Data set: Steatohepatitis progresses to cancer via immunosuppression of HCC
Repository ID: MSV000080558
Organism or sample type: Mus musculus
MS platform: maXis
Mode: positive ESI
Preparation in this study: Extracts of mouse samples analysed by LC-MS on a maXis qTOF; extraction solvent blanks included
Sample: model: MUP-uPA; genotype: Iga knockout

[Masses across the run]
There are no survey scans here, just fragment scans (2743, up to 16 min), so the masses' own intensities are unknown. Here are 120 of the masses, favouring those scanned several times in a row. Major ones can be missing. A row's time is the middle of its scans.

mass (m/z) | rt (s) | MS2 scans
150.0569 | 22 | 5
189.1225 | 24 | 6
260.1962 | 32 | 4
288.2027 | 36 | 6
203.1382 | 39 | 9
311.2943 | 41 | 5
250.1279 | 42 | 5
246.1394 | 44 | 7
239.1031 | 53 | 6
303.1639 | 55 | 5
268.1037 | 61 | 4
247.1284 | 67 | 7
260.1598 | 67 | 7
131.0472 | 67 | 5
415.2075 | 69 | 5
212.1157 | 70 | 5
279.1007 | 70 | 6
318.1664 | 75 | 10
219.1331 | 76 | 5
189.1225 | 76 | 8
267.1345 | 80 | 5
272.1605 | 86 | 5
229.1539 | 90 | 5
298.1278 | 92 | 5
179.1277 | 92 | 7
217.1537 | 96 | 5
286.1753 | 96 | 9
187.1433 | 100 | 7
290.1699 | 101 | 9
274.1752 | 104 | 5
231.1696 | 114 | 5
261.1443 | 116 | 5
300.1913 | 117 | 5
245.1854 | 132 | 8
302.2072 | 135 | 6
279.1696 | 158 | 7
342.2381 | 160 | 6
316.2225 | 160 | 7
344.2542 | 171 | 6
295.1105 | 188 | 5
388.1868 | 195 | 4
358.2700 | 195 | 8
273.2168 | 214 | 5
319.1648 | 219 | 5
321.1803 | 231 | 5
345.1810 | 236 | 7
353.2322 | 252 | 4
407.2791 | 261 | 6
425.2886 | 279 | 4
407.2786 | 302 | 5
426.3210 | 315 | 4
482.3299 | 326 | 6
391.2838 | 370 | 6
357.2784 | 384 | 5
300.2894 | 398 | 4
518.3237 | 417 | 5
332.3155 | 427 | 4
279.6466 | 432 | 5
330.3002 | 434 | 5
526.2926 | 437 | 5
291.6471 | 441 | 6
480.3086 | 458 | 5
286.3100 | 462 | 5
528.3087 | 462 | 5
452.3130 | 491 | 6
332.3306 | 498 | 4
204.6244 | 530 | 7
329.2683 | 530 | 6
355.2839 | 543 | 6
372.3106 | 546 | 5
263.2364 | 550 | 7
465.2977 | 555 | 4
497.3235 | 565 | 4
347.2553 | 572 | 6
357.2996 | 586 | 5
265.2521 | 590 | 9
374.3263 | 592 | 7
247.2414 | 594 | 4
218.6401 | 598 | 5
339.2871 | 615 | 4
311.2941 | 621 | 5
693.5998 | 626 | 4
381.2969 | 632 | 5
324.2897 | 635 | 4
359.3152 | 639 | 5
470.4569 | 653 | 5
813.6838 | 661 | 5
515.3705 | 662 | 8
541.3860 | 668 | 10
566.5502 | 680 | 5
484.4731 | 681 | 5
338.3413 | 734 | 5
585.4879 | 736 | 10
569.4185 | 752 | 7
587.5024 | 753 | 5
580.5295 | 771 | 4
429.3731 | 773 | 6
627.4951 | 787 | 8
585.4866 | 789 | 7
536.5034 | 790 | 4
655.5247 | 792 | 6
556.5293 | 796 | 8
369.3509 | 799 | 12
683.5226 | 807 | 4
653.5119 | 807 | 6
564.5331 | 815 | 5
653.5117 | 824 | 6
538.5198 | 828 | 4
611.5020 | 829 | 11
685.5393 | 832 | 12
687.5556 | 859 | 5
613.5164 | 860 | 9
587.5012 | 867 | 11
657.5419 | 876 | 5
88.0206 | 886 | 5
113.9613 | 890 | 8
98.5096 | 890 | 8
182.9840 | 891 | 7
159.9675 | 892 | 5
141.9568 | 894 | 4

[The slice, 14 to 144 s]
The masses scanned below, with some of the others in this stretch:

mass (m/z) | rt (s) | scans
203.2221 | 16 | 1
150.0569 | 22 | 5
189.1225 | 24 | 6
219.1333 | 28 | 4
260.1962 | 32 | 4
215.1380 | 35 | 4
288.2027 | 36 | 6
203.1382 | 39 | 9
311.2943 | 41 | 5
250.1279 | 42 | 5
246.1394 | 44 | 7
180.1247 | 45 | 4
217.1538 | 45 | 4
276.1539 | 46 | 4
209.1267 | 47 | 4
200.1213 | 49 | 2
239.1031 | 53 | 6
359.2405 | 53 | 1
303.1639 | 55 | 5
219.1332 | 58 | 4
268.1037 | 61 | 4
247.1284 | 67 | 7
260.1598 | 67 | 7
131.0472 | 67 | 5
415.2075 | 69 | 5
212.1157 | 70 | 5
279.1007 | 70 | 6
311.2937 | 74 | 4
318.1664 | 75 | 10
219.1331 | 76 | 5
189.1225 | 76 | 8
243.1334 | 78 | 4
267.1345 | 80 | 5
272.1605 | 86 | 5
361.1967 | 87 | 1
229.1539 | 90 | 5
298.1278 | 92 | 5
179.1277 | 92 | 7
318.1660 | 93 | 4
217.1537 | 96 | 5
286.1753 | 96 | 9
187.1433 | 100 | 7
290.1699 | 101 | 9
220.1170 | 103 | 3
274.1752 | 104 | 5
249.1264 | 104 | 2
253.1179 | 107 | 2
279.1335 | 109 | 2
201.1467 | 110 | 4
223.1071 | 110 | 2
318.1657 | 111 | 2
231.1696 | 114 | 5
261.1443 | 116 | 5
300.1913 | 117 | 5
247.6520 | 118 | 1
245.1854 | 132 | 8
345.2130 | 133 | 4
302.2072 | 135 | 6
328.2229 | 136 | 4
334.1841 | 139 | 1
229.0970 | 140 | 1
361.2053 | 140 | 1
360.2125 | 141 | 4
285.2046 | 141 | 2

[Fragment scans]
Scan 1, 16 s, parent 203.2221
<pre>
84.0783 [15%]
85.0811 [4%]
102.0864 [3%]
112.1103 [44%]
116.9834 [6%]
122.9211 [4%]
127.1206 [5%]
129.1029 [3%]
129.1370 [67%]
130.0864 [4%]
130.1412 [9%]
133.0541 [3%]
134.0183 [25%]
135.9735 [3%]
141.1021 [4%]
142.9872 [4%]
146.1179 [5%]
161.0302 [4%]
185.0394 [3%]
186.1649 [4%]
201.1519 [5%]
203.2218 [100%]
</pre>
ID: Ion formula probably C10H27N4+. A better scan would help confirm this.

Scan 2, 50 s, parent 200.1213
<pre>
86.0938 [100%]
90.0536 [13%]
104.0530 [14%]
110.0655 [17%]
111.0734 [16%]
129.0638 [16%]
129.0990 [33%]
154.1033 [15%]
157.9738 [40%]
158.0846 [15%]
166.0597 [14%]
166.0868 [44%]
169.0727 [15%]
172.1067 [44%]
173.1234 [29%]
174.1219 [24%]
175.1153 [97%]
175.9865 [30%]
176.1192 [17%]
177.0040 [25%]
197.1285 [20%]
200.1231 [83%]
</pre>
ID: Unassigned.

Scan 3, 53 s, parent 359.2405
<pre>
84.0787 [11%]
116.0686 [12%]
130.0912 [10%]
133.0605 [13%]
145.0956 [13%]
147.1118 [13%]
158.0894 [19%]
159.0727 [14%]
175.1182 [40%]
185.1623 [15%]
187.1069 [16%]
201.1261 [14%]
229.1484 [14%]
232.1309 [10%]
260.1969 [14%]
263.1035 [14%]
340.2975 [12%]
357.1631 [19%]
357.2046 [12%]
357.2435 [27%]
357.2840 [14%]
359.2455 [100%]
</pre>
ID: Small ions: 147.1118 C6H15N2O2+, 145.0956 C6H13N2O2+.

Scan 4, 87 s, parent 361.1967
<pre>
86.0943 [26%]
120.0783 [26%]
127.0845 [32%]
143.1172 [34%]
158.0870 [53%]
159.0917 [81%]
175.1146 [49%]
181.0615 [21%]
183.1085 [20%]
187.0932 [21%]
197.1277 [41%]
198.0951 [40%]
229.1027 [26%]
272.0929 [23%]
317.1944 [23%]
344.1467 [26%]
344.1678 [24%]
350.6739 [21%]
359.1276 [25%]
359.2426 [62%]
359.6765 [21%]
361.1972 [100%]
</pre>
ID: Ion formula probably C17H25N6O3+.

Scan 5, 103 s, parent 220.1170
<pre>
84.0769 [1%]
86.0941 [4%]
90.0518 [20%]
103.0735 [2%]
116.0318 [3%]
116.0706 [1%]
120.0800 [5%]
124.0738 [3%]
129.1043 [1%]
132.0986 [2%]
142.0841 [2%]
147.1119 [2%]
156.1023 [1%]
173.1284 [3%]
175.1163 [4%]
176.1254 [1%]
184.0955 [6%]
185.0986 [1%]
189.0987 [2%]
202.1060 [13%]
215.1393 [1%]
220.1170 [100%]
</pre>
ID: Ion formula C9H18NO5+; adduct and structure open. A better scan would help confirm this.

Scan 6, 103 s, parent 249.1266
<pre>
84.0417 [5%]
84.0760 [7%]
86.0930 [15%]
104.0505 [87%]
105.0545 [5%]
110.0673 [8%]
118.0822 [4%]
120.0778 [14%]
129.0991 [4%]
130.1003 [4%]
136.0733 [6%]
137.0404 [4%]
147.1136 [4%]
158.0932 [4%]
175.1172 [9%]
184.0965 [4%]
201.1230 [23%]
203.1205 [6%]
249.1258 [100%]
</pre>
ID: Ion formula C10H21N2O3S+; adduct and structure open. A better scan would help confirm this.

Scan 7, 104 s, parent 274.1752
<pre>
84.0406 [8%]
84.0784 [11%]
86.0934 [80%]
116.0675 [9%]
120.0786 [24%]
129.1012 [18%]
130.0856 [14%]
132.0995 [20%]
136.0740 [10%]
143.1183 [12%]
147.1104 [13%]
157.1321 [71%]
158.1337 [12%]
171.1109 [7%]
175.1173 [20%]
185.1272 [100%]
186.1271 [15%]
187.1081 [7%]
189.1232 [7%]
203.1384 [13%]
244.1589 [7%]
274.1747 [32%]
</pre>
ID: C12H24N3O4+; most likely C12H23N3O4 as [M+H]+. No structure assigned. Estimated probability 0.89.
Annotated peaks:
  274.1747 precursor
  203.1384 C9H19N2O3+
  189.1232 C8H17N2O3+
  185.1272 C9H17N2O2+
  171.1109 C8H15N2O2+
  157.1321 C8H17N2O+
  136.0740 C8H10NO+
  130.0856 C6H12NO2+
  129.1012 C6H13N2O+

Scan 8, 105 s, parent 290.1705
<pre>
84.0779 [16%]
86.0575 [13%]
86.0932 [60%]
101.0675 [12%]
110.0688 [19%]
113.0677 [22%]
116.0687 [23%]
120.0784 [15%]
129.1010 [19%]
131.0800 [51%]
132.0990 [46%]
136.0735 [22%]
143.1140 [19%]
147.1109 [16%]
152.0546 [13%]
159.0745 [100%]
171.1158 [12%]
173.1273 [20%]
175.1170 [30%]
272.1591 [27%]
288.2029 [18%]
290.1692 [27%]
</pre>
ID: C12H24N3O5+; most likely C12H23N3O5 as [M+H]+. No structure assigned.

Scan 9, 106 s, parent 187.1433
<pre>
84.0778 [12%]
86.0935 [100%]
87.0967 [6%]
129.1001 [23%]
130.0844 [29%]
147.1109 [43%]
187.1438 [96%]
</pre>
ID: Ion formula C9H19N2O2+; adduct and structure open. A better scan would help confirm this. Some main peaks are unassigned, so the spectrum may be mixed.

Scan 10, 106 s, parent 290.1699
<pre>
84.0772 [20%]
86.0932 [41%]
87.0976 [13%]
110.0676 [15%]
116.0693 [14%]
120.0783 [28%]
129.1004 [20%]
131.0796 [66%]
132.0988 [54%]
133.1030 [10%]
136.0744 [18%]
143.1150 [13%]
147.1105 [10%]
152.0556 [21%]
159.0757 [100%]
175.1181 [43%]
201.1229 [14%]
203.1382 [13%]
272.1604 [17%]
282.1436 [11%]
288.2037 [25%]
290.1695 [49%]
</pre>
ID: Ion formula C12H24N3O5+; adduct and structure open. A better scan would help confirm this.

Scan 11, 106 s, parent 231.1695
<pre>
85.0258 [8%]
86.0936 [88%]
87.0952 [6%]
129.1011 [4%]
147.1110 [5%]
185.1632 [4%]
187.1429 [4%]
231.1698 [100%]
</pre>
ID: Ion formula C11H23N2O3+; adduct and structure open. A better scan would help confirm this.

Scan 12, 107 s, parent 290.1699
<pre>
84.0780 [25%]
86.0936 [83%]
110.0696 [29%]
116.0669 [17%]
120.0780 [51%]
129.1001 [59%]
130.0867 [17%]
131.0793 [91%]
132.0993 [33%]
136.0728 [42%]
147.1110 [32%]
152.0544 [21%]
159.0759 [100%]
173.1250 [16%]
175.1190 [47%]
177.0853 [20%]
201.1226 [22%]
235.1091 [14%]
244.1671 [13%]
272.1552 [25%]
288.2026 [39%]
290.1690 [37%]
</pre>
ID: C12H24N3O5+; most likely C12H23N3O5 as [M+H]+. No structure assigned.

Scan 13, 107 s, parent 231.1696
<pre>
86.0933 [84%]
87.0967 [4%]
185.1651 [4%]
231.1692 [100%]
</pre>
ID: Ion formula C11H23N2O3+; adduct and structure open. A better scan would help confirm this.

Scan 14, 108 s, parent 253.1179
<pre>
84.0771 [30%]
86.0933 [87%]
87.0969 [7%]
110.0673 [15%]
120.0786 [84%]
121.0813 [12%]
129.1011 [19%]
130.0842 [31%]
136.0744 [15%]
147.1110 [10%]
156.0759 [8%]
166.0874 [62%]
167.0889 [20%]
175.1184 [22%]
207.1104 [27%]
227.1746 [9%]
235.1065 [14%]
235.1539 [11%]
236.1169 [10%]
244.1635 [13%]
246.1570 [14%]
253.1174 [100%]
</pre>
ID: Ion formula C12H17N2O4+; adduct and structure open. A better scan would help confirm this.

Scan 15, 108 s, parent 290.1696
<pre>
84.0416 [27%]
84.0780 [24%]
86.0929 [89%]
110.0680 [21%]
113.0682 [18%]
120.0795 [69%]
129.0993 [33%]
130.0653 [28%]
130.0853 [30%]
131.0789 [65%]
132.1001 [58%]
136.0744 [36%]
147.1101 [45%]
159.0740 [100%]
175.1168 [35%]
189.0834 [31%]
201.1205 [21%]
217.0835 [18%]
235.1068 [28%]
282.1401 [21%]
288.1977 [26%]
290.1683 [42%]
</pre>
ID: Ion formula C12H24N3O5+; adduct and structure open. A better scan would help confirm this.

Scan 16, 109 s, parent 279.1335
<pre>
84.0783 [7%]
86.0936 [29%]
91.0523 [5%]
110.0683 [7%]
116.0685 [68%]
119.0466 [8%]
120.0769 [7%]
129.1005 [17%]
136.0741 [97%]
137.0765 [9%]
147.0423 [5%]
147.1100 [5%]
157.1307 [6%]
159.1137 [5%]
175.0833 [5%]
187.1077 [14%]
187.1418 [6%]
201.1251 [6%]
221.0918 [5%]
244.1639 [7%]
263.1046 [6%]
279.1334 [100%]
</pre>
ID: C14H19N2O4+; most likely C14H18N2O4 as [M+H]+. No structure assigned. Estimated probability 0.87. Class: Carboxylic acids and derivatives. A better scan would help confirm this.
Annotated peaks:
  279.1334 precursor
  221.0918 C11H13N2O3+
  187.1077 C8H15N2O3+
  147.0423 C9H7O2+
  136.0741 C8H10NO+
  129.1005 C6H13N2O+

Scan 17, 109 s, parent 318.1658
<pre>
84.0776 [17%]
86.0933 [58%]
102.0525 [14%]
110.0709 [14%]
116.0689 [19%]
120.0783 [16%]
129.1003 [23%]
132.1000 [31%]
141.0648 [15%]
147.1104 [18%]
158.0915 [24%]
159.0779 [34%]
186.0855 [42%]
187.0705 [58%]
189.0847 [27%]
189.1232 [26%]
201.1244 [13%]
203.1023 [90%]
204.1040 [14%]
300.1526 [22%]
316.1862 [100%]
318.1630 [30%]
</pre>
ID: C13H24N3O6+; most likely C13H23N3O6 as [M+H]+. No structure assigned. Estimated probability 0.97.
Annotated peaks:
  318.1630 precursor
  300.1526 C13H22N3O5+
  203.1023 C8H15N2O4+
  201.1244 C12H15N3+•
  189.1232 C8H17N2O3+
  189.0847 C7H13N2O4+
  187.0705 C7H11N2O4+
  186.0855 C7H12N3O3+
  159.0779 C9H9N3+•
  158.0915 C6H12N3O2+
  141.0648 C6H9N2O2+
  116.0689 C5H10NO2+
  110.0709 C5H8N3+

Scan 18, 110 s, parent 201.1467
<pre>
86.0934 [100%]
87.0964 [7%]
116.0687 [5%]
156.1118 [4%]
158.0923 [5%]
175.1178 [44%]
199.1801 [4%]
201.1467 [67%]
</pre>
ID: Ion formula probably C11H21O3+. May be an in-source fragment. Some main peaks are unassigned, so the spectrum may be mixed.

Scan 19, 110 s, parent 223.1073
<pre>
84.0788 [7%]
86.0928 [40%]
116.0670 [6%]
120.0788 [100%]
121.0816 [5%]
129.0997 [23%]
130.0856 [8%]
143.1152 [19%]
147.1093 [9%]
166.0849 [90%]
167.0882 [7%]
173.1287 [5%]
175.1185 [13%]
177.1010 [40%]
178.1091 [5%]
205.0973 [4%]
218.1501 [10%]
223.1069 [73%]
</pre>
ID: Ion formula C11H15N2O3+; adduct and structure open. A better scan would help confirm this.

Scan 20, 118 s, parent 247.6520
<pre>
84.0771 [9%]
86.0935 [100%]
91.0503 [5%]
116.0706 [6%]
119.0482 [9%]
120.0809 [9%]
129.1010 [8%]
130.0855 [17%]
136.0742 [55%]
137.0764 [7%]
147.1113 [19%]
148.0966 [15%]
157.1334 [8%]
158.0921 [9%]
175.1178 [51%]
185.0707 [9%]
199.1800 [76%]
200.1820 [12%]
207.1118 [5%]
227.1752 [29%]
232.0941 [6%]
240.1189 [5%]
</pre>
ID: Unknown.

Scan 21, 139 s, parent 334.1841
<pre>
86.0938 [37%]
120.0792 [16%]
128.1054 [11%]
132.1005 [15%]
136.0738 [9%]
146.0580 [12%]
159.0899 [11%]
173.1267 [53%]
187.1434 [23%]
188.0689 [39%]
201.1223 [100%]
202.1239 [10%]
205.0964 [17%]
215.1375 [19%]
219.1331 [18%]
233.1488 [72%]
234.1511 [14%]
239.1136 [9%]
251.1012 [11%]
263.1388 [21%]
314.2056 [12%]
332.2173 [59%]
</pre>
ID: Ion formula probably C15H28NO7+. The call may need more than this one scan.

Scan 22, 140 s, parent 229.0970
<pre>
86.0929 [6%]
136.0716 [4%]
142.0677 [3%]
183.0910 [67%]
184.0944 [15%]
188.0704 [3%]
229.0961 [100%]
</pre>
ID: [M+H]+ of C13H12N2O2; best candidate, uncertain: CC1=NC(C(=O)O)Cc2c1[nH]c1ccccc21. A better scan would help confirm this. Estimated probability 0.67.
Candidates for C13H12N2O2 [M+H]+, with the chance of each:
  CC1=NC(C(=O)O)Cc2c1[nH]c1ccccc21 (67%)
  other (33%)
Annotated peaks:
  229.0961 precursor
  188.0704 C11H10NO2+
  183.0910 C12H11N2+

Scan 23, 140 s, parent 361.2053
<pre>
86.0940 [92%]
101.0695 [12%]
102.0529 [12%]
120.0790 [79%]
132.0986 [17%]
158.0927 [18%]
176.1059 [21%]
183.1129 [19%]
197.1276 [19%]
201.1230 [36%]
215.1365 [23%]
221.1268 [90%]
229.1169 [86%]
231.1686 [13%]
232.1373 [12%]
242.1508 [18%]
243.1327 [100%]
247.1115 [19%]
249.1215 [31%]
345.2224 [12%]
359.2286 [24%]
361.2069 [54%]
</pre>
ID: Small ions: 101.0695 C4H9N2O+.

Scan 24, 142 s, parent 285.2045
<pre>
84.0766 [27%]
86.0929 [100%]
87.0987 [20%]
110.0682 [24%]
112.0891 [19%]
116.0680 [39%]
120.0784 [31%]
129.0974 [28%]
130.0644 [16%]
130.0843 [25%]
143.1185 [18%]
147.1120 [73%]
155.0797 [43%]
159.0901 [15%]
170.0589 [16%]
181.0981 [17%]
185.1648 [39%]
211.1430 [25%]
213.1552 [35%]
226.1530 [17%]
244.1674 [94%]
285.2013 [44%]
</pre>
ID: Small ions: 159.0901 C10H11N2+.

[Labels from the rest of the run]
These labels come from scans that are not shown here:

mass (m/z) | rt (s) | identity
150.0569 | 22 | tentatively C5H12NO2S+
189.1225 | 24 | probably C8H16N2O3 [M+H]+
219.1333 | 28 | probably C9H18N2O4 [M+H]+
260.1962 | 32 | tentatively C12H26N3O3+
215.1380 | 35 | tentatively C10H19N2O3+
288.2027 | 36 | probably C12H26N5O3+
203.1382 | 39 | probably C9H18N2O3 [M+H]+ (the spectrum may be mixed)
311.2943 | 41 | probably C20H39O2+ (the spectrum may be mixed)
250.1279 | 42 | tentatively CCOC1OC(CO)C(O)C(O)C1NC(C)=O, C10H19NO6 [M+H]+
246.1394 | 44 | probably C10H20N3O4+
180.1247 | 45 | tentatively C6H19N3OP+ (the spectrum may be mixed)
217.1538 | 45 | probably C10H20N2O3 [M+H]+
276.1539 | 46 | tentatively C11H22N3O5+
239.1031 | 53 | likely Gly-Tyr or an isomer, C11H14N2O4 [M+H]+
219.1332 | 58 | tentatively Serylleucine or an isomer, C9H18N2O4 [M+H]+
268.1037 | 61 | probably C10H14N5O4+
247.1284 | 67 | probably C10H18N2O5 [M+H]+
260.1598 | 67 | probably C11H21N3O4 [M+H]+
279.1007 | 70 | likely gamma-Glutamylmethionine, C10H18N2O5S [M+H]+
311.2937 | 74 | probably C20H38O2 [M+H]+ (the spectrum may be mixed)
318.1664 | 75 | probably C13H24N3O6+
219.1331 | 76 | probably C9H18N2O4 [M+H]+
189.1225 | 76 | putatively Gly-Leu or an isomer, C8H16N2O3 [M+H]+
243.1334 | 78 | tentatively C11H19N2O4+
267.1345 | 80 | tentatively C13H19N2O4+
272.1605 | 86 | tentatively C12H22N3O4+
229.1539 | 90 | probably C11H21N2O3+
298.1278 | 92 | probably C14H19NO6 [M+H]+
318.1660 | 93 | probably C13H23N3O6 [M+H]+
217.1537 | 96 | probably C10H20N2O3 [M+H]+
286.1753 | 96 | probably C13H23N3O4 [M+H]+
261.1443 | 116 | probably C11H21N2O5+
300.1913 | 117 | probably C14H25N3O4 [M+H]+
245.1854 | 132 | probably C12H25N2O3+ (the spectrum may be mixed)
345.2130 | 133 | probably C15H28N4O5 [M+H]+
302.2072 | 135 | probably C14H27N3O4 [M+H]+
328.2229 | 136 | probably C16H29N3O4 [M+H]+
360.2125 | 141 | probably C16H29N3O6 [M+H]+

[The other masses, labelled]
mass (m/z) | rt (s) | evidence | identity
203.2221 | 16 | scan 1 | tentatively C10H27N4+
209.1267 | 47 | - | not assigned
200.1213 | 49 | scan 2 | not assigned
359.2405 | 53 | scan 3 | not assigned
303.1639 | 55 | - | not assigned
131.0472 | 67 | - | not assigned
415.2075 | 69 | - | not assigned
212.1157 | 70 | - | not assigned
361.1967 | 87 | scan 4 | tentatively C17H25N6O3+
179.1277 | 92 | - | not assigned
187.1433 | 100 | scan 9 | probably C9H19N2O2+ (the spectrum may be mixed)
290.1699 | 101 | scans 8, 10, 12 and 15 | probably C12H23N3O5 [M+H]+
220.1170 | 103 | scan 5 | probably C9H18NO5+
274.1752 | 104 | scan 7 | probably C12H23N3O4 [M+H]+
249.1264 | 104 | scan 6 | probably C10H21N2O3S+
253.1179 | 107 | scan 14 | probably C12H17N2O4+
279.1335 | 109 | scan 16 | probably C14H18N2O4 [M+H]+
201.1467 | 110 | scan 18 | tentatively C11H21O3+ (the spectrum may be mixed)
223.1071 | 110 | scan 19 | probably C11H15N2O3+
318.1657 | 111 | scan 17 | probably C13H23N3O6 [M+H]+
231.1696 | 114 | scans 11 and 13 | probably C11H23N2O3+
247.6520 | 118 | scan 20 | not assigned
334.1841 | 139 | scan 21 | tentatively C15H28NO7+
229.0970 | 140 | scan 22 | tentatively CC1=NC(C(=O)O)Cc2c1[nH]c1ccccc21, C13H12N2O2 [M+H]+
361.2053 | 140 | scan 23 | not assigned
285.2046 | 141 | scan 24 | not assigned